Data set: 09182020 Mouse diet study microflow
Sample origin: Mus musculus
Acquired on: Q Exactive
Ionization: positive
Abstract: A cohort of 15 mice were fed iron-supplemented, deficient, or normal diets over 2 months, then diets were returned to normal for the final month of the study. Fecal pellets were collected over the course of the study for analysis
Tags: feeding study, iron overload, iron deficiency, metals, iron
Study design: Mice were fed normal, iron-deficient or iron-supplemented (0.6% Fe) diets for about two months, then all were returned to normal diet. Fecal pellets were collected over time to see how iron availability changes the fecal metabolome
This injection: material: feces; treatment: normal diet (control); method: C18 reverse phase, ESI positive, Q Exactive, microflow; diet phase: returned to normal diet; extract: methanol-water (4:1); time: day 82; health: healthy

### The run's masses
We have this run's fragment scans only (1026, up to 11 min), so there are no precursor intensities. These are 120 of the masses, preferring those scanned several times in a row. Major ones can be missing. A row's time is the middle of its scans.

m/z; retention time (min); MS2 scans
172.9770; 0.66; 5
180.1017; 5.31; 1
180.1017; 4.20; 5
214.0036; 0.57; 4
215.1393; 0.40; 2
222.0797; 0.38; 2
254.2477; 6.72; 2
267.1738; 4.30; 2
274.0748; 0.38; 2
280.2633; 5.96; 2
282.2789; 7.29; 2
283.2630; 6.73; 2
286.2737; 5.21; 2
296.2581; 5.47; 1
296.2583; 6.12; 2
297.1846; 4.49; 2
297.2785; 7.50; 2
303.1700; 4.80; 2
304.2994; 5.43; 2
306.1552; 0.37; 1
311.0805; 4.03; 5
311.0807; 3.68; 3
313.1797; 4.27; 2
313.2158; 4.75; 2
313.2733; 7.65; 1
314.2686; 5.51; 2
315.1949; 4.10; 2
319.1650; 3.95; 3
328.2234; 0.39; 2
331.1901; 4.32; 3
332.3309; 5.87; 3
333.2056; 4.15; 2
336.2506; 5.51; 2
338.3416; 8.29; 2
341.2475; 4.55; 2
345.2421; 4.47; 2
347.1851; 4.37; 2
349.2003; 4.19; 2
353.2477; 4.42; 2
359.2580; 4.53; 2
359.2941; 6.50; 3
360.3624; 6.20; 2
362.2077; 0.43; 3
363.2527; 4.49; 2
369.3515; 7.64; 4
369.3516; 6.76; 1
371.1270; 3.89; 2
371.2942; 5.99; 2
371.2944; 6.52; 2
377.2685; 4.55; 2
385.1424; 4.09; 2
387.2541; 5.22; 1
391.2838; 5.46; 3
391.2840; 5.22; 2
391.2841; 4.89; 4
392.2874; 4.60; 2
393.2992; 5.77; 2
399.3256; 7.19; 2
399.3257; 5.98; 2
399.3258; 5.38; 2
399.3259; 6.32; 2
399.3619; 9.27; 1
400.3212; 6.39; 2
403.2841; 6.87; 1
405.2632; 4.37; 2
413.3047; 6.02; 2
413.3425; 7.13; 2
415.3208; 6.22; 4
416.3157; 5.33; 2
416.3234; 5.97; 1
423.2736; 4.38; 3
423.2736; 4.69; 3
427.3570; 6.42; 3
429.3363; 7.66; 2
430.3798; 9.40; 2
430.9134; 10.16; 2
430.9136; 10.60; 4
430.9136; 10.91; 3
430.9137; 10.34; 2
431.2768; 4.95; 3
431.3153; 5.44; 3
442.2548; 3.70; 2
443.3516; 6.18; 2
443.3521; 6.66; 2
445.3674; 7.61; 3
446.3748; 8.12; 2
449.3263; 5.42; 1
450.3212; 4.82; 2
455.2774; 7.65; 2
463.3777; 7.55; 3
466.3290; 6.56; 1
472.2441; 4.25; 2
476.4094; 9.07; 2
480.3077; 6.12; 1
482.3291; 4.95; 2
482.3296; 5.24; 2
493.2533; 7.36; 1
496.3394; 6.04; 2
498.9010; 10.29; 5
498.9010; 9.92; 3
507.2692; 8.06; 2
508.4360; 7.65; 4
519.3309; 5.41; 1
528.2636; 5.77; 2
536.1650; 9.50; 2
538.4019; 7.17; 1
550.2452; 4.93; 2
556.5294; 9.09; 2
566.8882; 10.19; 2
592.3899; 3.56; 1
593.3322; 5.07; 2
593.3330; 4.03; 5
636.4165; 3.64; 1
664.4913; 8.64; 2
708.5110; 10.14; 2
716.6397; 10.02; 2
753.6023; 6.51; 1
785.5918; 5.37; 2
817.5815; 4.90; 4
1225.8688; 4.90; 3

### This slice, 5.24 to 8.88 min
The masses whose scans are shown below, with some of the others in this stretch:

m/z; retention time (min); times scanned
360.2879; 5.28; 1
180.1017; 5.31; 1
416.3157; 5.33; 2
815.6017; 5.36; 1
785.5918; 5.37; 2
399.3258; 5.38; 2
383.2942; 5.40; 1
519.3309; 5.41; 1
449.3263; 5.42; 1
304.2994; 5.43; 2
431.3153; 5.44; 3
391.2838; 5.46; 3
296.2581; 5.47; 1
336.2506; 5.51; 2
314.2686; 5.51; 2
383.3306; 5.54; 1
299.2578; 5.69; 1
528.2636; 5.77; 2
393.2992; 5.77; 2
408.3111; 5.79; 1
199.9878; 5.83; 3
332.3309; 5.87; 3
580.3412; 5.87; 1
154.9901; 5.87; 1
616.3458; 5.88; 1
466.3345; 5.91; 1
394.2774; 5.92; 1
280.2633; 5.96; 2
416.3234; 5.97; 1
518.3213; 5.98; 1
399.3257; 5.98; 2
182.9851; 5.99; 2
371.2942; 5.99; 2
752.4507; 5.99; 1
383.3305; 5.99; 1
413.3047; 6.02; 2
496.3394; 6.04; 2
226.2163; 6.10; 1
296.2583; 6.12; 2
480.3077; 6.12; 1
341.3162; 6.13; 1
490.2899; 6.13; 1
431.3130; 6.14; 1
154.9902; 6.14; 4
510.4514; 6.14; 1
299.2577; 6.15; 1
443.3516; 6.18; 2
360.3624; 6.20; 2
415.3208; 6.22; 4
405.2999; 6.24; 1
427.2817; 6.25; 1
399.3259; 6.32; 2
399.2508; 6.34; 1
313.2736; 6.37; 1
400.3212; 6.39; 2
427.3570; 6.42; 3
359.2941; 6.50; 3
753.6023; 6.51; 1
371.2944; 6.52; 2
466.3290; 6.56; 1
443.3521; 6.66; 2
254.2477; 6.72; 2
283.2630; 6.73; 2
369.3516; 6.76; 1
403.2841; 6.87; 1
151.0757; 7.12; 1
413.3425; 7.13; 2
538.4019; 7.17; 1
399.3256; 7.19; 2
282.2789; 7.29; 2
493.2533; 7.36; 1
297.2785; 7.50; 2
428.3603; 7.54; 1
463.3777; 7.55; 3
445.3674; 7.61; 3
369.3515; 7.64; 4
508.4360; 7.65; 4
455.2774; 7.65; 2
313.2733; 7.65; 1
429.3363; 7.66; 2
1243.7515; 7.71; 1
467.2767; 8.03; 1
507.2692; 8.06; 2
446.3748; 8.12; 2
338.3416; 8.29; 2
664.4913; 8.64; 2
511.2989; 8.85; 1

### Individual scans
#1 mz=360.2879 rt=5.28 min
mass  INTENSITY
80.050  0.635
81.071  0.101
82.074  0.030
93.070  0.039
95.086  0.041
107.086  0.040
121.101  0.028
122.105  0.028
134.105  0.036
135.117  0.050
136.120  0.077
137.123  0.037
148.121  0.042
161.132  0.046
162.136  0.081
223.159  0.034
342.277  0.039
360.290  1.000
Fragments with one fitting formula: 161.132 C12H17+, 135.117 C10H15+, 107.086 C8H11+, 93.070 C7H9+. No confident formula. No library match.

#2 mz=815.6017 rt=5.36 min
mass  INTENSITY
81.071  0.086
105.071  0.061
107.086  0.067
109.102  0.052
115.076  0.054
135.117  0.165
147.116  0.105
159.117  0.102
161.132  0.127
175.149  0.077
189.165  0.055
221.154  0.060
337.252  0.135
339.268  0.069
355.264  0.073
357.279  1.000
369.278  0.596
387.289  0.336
Fragments with one fitting formula: 161.132 C12H17+, 159.117 C12H15+, 135.117 C10H15+, 115.076 C6H11O2+, 109.102 C8H13+. No confident formula. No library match.

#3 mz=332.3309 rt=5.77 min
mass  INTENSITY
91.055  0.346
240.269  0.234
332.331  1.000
[M]+ of C23H42N: Benzyl-dimethyl-tetradecylammonium, CCCCCCCCCCCCCC[N+](C)(C)Cc1ccccc1, or an isomer much like it. Confidence 0.97. Class: Benzene and substituted derivatives.
Peak assignments: m/z 332.331 C23H42N+ (precursor); m/z 240.269 C16H34N+; m/z 91.055 C7H7+

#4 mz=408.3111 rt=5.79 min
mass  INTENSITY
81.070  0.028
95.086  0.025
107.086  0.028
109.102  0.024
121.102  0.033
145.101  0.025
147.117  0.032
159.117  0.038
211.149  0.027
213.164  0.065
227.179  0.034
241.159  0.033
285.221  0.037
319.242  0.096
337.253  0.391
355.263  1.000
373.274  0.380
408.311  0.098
Tentatively 7alpha-hydroxy-3-oxo-5beta-cholan-24-oate, CC(CCC(=O)O)C1CCC2C3C(O)CC4CC(=O)CCC4(C)C3CCC12C or a related isomer (C24H38O4, [M+NH4]+). Confidence 0.68. Class: Steroids and steroid derivatives.
Peak assignments: m/z 408.311 C24H42NO4+ (precursor); m/z 373.274 C24H37O3+; m/z 355.263 C24H35O2+; m/z 337.253 C24H33O+; m/z 319.242 C24H31+; m/z 213.164 C16H21+

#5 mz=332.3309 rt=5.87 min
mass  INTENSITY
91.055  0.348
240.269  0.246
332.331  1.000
[M]+ of C23H42N: Benzyl-dimethyl-tetradecylammonium, CCCCCCCCCCCCCC[N+](C)(C)Cc1ccccc1, or an isomer much like it. Confidence 0.97.
Peak assignments: m/z 332.331 C23H42N+ (precursor); m/z 240.269 C16H34N+; m/z 91.055 C7H7+

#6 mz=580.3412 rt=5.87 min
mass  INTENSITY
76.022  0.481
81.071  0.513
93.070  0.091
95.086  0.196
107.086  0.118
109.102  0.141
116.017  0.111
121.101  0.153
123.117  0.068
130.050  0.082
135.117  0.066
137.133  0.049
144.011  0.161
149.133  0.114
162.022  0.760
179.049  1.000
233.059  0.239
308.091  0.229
Ion formula probably C30H50N3O6S+. Confidence 0.89.
Peak assignments: m/z 162.022 C5H8NO3S+; m/z 149.133 C11H17+; m/z 144.011 C5H6NO2S+; m/z 137.133 C10H17+; m/z 135.117 C10H15+; m/z 130.050 C5H8NO3+; m/z 123.117 C9H15+; m/z 121.101 C9H13+; m/z 116.017 C4H6NOS+; m/z 109.102 C8H13+; m/z 107.086 C8H11+; m/z 95.086 C7H11+; m/z 93.070 C7H9+; m/z 81.071 C6H9+; m/z 76.022 C2H6NS+

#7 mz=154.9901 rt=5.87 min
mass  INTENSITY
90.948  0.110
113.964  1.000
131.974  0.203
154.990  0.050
Likely inorganic or metal-containing ion. Confidence 0.80.

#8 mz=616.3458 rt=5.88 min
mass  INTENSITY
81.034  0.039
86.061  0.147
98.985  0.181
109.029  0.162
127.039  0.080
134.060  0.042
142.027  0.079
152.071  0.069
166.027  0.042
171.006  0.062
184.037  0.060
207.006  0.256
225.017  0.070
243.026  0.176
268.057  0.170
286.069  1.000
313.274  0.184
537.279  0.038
C27H55NO12P+; most likely C27H54NO12P as [M+H]+. No structure assigned. Confidence 0.84.
Structure candidates for C27H54NO12P [M+H]+, most likely first: 0.17 CCCCCCCCCCCCCCCC(=O)OCC(O)COC1OC(COP(=O)(O)OCCN)C(O)C(O)C1O (in silico); 0.83 none of these
Peak assignments: m/z 313.274 C19H37O3+; m/z 286.069 C8H17NO8P+; m/z 268.057 C8H15NO7P+; m/z 243.026 C6H12O8P+; m/z 225.017 C6H10O7P+; m/z 207.006 C6H8O6P+; m/z 184.037 C4H11NO5P+; m/z 171.006 C3H8O6P+; m/z 166.027 C4H9NO4P+; m/z 152.071 C8H10NO2+; m/z 142.027 C2H9NO4P+; m/z 134.060 C8H8NO+; m/z 127.039 C6H7O3+; m/z 109.029 C6H5O2+; m/z 98.985 H4O4P+; m/z 86.061 C4H8NO+

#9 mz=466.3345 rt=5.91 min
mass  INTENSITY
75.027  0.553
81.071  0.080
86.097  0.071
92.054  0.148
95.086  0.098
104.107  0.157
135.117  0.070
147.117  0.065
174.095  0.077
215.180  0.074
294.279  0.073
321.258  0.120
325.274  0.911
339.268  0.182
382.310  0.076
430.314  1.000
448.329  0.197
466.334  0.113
Tentatively CSCCNC(=O)CCC(C)C1CCC2C3CCC4CC(O)CCC4(C)C3CC(O)C12C or a related isomer (C27H47NO3S, [M+H]+). This scan alone may not settle the call. Confidence 0.50.
Structure candidates for C27H47NO3S [M+H]+, most likely first: 0.35 CSCCNC(=O)CCC(C)C1CCC2C3CCC4CC(O)CCC4(C)C3CC(O)C12C; 0.15 CSCCNC(=O)CCC(C)C1CCC2C3C(O)CC4CC(O)CCC4(C)C3CCC12C; 0.50 none of these
Peak assignments: m/z 466.334 C27H48NO3S+ (precursor); m/z 430.314 C27H44NOS+; m/z 382.310 C26H40NO+; m/z 339.268 C24H35O+; m/z 325.274 C20H37O3+; m/z 321.258 C24H33+; m/z 294.279 C19H36NO+; m/z 215.180 C16H23+; m/z 174.095 C8H16NOS+; m/z 147.117 C11H15+; m/z 135.117 C10H15+; m/z 104.107 C5H14NO+; m/z 95.086 C7H11+; m/z 92.054 C3H10NS+; m/z 86.097 C5H12N+; m/z 81.071 C6H9+; m/z 75.027 C3H7S+

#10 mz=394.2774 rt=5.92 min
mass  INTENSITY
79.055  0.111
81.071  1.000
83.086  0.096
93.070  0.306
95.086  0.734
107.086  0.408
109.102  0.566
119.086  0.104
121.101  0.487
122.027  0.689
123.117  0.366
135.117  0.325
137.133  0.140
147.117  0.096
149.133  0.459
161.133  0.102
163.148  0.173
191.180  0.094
[M+H]+ of C23H39NO2S; best candidate, uncertain: S-geranylgeranyl-cysteine, CC(C)=CCCC(C)=CCCC(C)=CCCC(C)=CCSCC(N)C(=O)O. Confidence 0.59.
Structure candidates for C23H39NO2S [M+H]+, most likely first: 0.59 S-geranylgeranyl-cysteine, CC(C)=CCCC(C)=CCCC(C)=CCCC(C)=CCSCC(N)C(=O)O; 0.06 CC(C)=CCCC(C)=CCC(C=C(C)CCC=C(C)C)SCC(N)C(=O)O; 0.05 CC(C)=CCCC(C)=CCCC(C)=CCCC(C)=CCNC(CS)C(=O)O; 0.03 CC(C)=CCCC(C)=CCCC(C)=CCCC(C)=CCOC(=O)C(N)CS; 0.27 none of these
Peak assignments: m/z 191.180 C14H23+; m/z 163.148 C12H19+; m/z 161.133 C12H17+; m/z 149.133 C11H17+; m/z 147.117 C11H15+; m/z 137.133 C10H17+; m/z 135.117 C10H15+; m/z 123.117 C9H15+; m/z 122.027 C3H8NO2S+; m/z 121.101 C9H13+; m/z 119.086 C9H11+; m/z 109.102 C8H13+; m/z 107.086 C8H11+; m/z 95.086 C7H11+; m/z 93.070 C7H9+; m/z 83.086 C6H11+; m/z 81.071 C6H9+; m/z 79.055 C6H7+

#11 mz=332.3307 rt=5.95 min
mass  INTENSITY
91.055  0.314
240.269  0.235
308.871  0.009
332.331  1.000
Tentatively Benzyl-dimethyl-tetradecylammonium, CCCCCCCCCCCCCC[N+](C)(C)Cc1ccccc1 or a related isomer (C23H42N, [M]+). Confidence 0.58. Class: Benzene and substituted derivatives.
Peak assignments: m/z 332.331 C23H42N+ (precursor); m/z 240.269 C16H34N+; m/z 91.055 C7H7+

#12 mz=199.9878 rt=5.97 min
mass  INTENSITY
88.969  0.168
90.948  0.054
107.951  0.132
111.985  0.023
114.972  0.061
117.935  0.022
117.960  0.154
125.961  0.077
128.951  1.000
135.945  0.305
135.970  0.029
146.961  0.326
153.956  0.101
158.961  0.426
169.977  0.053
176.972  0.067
Likely inorganic or metal-containing ion. Confidence 0.80.

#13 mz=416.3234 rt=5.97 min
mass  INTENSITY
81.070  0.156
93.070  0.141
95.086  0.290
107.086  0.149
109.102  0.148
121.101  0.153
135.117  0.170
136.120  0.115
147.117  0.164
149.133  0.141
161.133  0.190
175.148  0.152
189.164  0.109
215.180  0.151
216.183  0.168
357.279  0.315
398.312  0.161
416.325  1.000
The ion is C27H43O3+. What was isolated is the M+1 isotope of that ion. Confidence 0.98.

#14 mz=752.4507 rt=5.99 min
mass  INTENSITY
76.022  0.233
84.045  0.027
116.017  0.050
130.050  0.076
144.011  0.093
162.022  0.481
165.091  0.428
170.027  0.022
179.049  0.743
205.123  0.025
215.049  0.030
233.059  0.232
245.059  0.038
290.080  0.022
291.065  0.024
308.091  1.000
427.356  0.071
C39H66N3O9S+; most likely C39H65N3O9S as [M+H]+. No structure assigned. Confidence 0.85.
Peak assignments: m/z 308.091 C10H18N3O6S+; m/z 165.091 C10H13O2+; m/z 162.022 C5H8NO3S+; m/z 144.011 C5H6NO2S+; m/z 130.050 C5H8NO3+; m/z 116.017 C4H6NOS+; m/z 76.022 C2H6NS+

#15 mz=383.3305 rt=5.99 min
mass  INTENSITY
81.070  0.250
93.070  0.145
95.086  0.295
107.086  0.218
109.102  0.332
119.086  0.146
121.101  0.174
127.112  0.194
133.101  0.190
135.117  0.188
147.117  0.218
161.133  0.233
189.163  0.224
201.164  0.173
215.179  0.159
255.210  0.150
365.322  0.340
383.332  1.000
The ion is C27H43O+. Confidence 0.99. Class: Steroids and steroid derivatives.
Structure candidates, most likely first: 0.08 CC(C)C(=O)CCC(C)C1CCC2C3=CC=C4CCCCC4(C)C3CCC21C as [M+H]+; 0.03 24-oxocholesterol (LMST01010133), CC(C)C(=O)CCC(C)C1CCC2C3CC=C4CC(O)CCC4(C)C3CCC12C as [M+H-H2O]+; 0.89 none of these
Peak assignments: m/z 383.332 C27H43O+ (precursor); m/z 255.210 C19H27+; m/z 215.179 C16H23+; m/z 201.164 C15H21+; m/z 189.163 C14H21+; m/z 161.133 C12H17+; m/z 147.117 C11H15+; m/z 135.117 C10H15+; m/z 133.101 C10H13+; m/z 127.112 C8H15O+; m/z 121.101 C9H13+; m/z 119.086 C9H11+; m/z 109.102 C8H13+; m/z 107.086 C8H11+; m/z 95.086 C7H11+; m/z 93.070 C7H9+; m/z 81.070 C6H9+

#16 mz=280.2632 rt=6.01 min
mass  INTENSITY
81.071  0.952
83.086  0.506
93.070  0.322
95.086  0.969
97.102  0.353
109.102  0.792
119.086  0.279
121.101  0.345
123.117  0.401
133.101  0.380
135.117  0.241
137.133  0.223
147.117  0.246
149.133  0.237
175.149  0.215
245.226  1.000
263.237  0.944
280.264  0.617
Probably FA 18:2 amide, C18H33NO, as [M+H]+. Confidence 0.79.
Peak assignments: m/z 280.264 C18H34NO+ (precursor); m/z 263.237 C18H31O+; m/z 245.226 C18H29+; m/z 149.133 C11H17+; m/z 147.117 C11H15+; m/z 137.133 C10H17+; m/z 135.117 C10H15+; m/z 133.101 C10H13+; m/z 123.117 C9H15+; m/z 121.101 C9H13+; m/z 119.086 C9H11+; m/z 109.102 C8H13+; m/z 97.102 C7H13+; m/z 95.086 C7H11+; m/z 93.070 C7H9+; m/z 83.086 C6H11+; m/z 81.071 C6H9+

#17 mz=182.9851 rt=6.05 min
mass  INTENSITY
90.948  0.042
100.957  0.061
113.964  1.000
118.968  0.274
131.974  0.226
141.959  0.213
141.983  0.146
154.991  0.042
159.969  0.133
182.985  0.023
Likely inorganic or metal-containing ion. Confidence 0.80.

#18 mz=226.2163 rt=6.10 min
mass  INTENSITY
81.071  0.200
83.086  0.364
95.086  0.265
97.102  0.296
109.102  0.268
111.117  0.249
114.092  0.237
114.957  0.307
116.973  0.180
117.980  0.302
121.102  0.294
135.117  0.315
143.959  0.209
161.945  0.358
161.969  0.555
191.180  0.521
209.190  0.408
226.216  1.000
Ion formula probably C14H28NO+. Confidence 0.85.
Peak assignments: m/z 226.216 C14H28NO+ (precursor); m/z 209.190 C14H25O+; m/z 191.180 C14H23+; m/z 121.102 C9H13+; m/z 114.092 C6H12NO+; m/z 111.117 C8H15+; m/z 109.102 C8H13+; m/z 97.102 C7H13+; m/z 95.086 C7H11+; m/z 83.086 C6H11+; m/z 81.071 C6H9+

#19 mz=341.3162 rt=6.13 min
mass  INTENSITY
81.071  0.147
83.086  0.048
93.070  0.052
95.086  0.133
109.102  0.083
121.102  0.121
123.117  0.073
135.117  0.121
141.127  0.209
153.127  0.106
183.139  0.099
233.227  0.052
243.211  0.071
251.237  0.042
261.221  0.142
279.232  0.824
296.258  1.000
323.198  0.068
Precursor loses C2H7N to 296.258. Fragments with one fitting formula: 153.127 C10H17O+, 141.127 C9H17O+, 135.117 C10H15+, 123.117 C9H15+, 121.102 C9H13+, 95.086 C7H11+, 93.070 C7H9+. Formula candidates: C20H41N2O2+, score 0.34. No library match.

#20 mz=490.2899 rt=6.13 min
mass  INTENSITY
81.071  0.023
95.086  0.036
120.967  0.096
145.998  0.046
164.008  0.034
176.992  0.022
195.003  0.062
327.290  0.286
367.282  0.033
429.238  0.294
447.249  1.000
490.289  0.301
Tentatively the lipid LPE 17:0 (C22H46NO7P, [M+Na]+). Confidence 0.97.
Peak assignments: m/z 490.289 C22H46NNaO7P+ (precursor); m/z 447.249 C20H41NaO7P+; m/z 429.238 C20H39NaO6P+; m/z 327.290 C20H39O3+; m/z 195.003 C3H9NaO6P+; m/z 145.998 C2H6NNaO3P+

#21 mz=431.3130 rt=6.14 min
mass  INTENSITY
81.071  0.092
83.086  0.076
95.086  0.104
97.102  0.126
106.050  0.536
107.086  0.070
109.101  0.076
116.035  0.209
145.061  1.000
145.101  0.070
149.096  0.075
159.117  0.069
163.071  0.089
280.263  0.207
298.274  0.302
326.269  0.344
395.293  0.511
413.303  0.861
Precursor loses H2O to 413.303, 2 H2O to 395.293. Fragments with one fitting formula: 159.117 C12H15+, 149.096 C10H13O+, 145.101 C11H13+, 145.061 C5H9N2O3+, 116.035 C4H6NO3+, 109.101 C8H13+, 107.086 C8H11+, 106.050 C3H8NO3+, 97.102 C7H13+, 95.086 C7H11+, 83.086 C6H11+. No confident formula. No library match.

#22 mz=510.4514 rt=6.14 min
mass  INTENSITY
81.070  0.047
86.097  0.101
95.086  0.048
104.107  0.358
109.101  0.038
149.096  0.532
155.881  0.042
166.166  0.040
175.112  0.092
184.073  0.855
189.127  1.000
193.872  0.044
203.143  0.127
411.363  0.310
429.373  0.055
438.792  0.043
Fragments with one fitting formula: 149.096 C10H13O+, 104.107 C5H14NO+, 86.097 C5H12N+. No confident formula. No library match.

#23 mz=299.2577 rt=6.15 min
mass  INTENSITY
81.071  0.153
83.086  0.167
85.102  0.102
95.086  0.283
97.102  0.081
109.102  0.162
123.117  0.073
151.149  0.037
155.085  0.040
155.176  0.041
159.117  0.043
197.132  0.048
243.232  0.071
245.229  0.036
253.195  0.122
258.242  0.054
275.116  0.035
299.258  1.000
Tentatively the lipid MG 15:0 (C18H36O4, [M+H-H2O]+). Confidence 0.59.
Peak assignments: m/z 299.258 C18H35O3+ (precursor); m/z 243.232 C15H31O2+; m/z 159.117 C12H15+; m/z 151.149 C11H19+; m/z 123.117 C9H15+; m/z 109.102 C8H13+; m/z 97.102 C7H13+; m/z 95.086 C7H11+; m/z 85.102 C6H13+; m/z 83.086 C6H11+; m/z 81.071 C6H9+

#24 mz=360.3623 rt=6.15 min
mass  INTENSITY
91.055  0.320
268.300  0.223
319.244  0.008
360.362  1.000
Tentatively Cetalkonium, CCCCCCCCCCCCCCCC[N+](C)(C)Cc1ccccc1 or a related isomer (C25H46N, [M]+). Confidence 0.66.
Peak assignments: m/z 360.362 C25H46N+ (precursor); m/z 268.300 C18H38N+; m/z 91.055 C7H7+

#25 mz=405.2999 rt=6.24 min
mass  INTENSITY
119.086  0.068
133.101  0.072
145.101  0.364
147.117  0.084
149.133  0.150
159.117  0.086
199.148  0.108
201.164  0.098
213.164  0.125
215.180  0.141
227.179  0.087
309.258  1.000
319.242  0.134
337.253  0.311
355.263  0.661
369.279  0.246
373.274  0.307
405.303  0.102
Neutral formula C25H40O4 ([M+H]+); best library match methyl (3alpha)-3-hydroxy-12-oxocholan-24-oate, SMILES COC(=O)CCC(C)C1CCC2C3CCC4CC(O)CCC4(C)C3CC(=O)C12C. A positional isomer or stereoisomer could give the same spectrum.
Peak assignments: m/z 405.303 C25H41O4+ (precursor); m/z 373.274 C24H37O3+; m/z 369.279 C25H37O2+; m/z 355.263 C24H35O2+; m/z 337.253 C24H33O+; m/z 319.242 C24H31+; m/z 309.258 C23H33+; m/z 227.179 C17H23+; m/z 215.180 C16H23+; m/z 213.164 C16H21+; m/z 201.164 C15H21+; m/z 199.148 C15H19+; m/z 159.117 C12H15+; m/z 149.133 C11H17+; m/z 147.117 C11H15+; m/z 145.101 C11H13+; m/z 133.101 C10H13+; m/z 119.086 C9H11+

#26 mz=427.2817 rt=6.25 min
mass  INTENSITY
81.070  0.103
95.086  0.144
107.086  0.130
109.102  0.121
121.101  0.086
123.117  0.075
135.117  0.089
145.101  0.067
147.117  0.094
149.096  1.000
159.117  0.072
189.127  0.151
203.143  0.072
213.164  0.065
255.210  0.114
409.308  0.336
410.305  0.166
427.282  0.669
Comes out with scan 25, and the two masses fit one molecule, C25H40O4, as [M+H]+ there and [M+Na]+ here. That would make the ion C25H40NaO4+.
Peak assignments: m/z 427.282 C25H40NaO4+ (precursor); m/z 255.210 C19H27+; m/z 213.164 C16H21+; m/z 203.143 C14H19O+; m/z 189.127 C13H17O+; m/z 159.117 C12H15+; m/z 149.096 C10H13O+; m/z 147.117 C11H15+; m/z 145.101 C11H13+; m/z 135.117 C10H15+; m/z 123.117 C9H15+; m/z 121.101 C9H13+; m/z 109.102 C8H13+; m/z 107.086 C8H11+; m/z 95.086 C7H11+; m/z 81.070 C6H9+

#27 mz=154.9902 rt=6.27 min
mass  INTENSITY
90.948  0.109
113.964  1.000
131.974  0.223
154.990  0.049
Likely iron adduct ion: FeC4H7N2O+. This scan alone may not settle the call. Confidence 0.90.

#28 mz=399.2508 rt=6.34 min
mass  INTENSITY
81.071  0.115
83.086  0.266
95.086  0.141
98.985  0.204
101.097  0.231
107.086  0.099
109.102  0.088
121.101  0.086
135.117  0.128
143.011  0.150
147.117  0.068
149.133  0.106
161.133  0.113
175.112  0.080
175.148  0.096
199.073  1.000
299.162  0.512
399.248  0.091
Likely Tri(butoxyethyl)phosphate, CCCCOCCOP(=O)(OCCOCCCC)OCCOCCCC (C18H39O7P, [M+H]+). Confidence 0.85.
Structure candidates for C18H39O7P [M+H]+, most likely first: 0.85 Tri(butoxyethyl)phosphate, CCCCOCCOP(=O)(OCCOCCCC)OCCOCCCC; 0.15 none of these
Peak assignments: m/z 399.248 C18H40O7P+ (precursor); m/z 299.162 C12H28O6P+ (*OP(=O)(OCCOCCCC)OCCOCCCC); m/z 199.073 C6H16O5P+; m/z 175.148 C13H19+; m/z 175.112 C12H15O+; m/z 161.133 C12H17+; m/z 149.133 C11H17+; m/z 147.117 C11H15+; m/z 143.011 C2H8O5P+; m/z 135.117 C10H15+; m/z 121.101 C9H13+; m/z 109.102 C8H13+; m/z 107.086 C8H11+; m/z 101.097 C6H13O+ (*CCOCCCC); m/z 98.985 H4O4P+; m/z 95.086 C7H11+; m/z 83.086 C6H11+; m/z 81.071 C6H9+

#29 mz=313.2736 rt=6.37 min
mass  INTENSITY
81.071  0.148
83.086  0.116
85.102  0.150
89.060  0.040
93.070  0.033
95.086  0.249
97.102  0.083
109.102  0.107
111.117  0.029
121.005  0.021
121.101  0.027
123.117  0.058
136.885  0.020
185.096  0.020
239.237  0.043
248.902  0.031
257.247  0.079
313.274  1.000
Tentatively the lipid MG 16:0 (C19H38O4, [M+H-H2O]+). Confidence 0.54.
Peak assignments: m/z 313.274 C19H37O3+ (precursor); m/z 239.237 C16H31O+; m/z 123.117 C9H15+; m/z 121.101 C9H13+; m/z 111.117 C8H15+; m/z 109.102 C8H13+; m/z 97.102 C7H13+; m/z 95.086 C7H11+; m/z 93.070 C7H9+; m/z 85.102 C6H13+; m/z 83.086 C6H11+; m/z 81.071 C6H9+

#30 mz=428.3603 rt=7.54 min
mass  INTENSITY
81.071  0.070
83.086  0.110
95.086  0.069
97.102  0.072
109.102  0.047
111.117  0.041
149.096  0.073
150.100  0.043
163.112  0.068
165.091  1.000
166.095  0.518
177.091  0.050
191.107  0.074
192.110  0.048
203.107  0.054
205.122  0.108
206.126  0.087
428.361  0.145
Ion formula probably C29H47O2+. What was isolated is the M+1 isotope of that ion. Confidence 0.89.

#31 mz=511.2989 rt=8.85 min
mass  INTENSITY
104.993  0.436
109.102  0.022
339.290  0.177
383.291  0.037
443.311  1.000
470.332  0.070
Formula candidates: C24H44N2NaO8+, score 0.09. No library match.

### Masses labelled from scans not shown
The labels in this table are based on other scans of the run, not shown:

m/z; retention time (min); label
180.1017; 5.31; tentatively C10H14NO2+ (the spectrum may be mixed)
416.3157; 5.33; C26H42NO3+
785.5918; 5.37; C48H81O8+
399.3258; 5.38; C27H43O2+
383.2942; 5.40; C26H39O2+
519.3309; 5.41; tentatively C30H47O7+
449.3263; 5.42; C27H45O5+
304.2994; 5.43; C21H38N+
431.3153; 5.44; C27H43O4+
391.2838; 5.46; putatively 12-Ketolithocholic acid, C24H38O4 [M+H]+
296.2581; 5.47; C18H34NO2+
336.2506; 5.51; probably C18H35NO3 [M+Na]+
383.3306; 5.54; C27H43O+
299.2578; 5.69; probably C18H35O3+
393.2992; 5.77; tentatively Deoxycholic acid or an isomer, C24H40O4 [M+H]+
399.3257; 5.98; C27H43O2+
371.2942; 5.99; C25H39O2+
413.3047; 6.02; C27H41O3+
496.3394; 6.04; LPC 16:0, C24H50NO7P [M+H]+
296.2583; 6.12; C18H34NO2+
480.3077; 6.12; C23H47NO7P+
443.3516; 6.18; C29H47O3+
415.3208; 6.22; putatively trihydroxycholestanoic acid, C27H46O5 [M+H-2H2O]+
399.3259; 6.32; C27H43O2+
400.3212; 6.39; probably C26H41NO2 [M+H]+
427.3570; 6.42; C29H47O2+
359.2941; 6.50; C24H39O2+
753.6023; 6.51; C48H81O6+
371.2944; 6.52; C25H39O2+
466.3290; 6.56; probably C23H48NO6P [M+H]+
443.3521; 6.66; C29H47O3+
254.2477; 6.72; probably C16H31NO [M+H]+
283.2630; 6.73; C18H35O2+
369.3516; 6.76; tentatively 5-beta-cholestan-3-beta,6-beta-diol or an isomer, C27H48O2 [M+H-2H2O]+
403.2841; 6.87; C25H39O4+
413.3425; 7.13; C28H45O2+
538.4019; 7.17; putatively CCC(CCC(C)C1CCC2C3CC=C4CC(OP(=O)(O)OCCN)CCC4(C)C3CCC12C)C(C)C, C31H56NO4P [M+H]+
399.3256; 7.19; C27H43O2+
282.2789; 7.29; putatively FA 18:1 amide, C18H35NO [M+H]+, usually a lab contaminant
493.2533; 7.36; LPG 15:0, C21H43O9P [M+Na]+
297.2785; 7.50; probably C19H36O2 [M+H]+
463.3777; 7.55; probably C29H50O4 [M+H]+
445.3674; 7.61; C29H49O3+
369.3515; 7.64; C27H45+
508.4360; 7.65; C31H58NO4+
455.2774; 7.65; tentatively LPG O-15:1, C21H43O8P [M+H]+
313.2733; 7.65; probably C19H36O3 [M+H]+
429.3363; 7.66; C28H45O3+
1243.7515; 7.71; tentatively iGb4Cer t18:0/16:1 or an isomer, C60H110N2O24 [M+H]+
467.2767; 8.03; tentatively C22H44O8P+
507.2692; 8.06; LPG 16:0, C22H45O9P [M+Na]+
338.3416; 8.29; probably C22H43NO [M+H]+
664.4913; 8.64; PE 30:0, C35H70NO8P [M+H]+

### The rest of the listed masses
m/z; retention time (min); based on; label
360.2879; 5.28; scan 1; unlabelled
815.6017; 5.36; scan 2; unlabelled
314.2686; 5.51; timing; probably [M+H]+ of the molecule that gives 336.2506 (C18H35NO3)
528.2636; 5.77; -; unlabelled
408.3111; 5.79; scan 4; tentatively 7alpha-hydroxy-3-oxo-5beta-cholan-24-oate or an isomer, C24H38O4 [M+NH4]+
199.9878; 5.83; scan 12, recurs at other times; probably an inorganic or metal-containing ion (perhaps background, or a peak's tail)
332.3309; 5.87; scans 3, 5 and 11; Benzyl-dimethyl-tetradecylammonium or an isomer, C23H42N [M]+, usually a lab contaminant
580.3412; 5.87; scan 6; tentatively C30H50N3O6S+
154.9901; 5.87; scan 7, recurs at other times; probably an inorganic or metal-containing ion (perhaps background, or a peak's tail)
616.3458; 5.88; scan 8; probably C27H54NO12P [M+H]+
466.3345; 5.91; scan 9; tentatively CSCCNC(=O)CCC(C)C1CCC2C3CCC4CC(O)CCC4(C)C3CC(O)C12C or an isomer, C27H47NO3S [M+H]+
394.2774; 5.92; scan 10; tentatively S-geranylgeranyl-cysteine, C23H39NO2S [M+H]+
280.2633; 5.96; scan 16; likely FA 18:2 amide, C18H33NO [M+H]+
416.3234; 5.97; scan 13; perhaps an isotope peak of C27H43O3+
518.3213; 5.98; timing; probably [M+Na]+ of the molecule that gives 496.3394 (LPC 16:0)
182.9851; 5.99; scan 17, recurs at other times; probably an inorganic or metal-containing ion (perhaps background, or a peak's tail)
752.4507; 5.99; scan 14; probably C39H65N3O9S [M+H]+
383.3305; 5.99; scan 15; C27H43O+
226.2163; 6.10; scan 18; tentatively C14H28NO+
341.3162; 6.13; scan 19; unlabelled
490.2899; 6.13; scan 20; tentatively LPE 17:0, C22H46NO7P [M+Na]+
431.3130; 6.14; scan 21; unlabelled
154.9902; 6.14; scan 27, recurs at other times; probably an iron adduct ion (perhaps background, or a peak's tail)
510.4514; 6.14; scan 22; unlabelled
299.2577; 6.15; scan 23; tentatively MG 15:0, C18H36O4 [M+H-H2O]+
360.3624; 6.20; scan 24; tentatively Cetalkonium or an isomer, C25H46N [M]+, usually a lab contaminant
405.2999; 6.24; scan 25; putatively methyl (3alpha)-3-hydroxy-12-oxocholan-24-oate, C25H40O4 [M+H]+
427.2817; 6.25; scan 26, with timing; probably [M+Na]+ of the molecule that gives 405.2999 (C25H40O4)
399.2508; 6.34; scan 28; likely Tri(butoxyethyl)phosphate, C18H39O7P [M+H]+, usually a lab contaminant
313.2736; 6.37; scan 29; tentatively MG 16:0, C19H38O4 [M+H-H2O]+
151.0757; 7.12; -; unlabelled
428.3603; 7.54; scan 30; perhaps an isotope peak of C29H47O2+
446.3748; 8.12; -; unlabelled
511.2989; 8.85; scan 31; unlabelled

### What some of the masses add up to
- At 5.51 min, 2 masses probably come from one molecule, C18H35NO3: 336.2506 [M+Na]+ and 314.2686 [M+H]+.
- At 6.04 min, 2 masses probably come from one molecule, LPC 16:0 (C24H50NO7P): 496.3394 [M+H]+ and 518.3213 [M+Na]+.
- At 6.24 min, 2 masses probably come from one molecule, putatively methyl (3alpha)-3-hydroxy-12-oxocholan-24-oate (C25H40O4): 405.2999 [M+H]+ and 427.2817 [M+Na]+.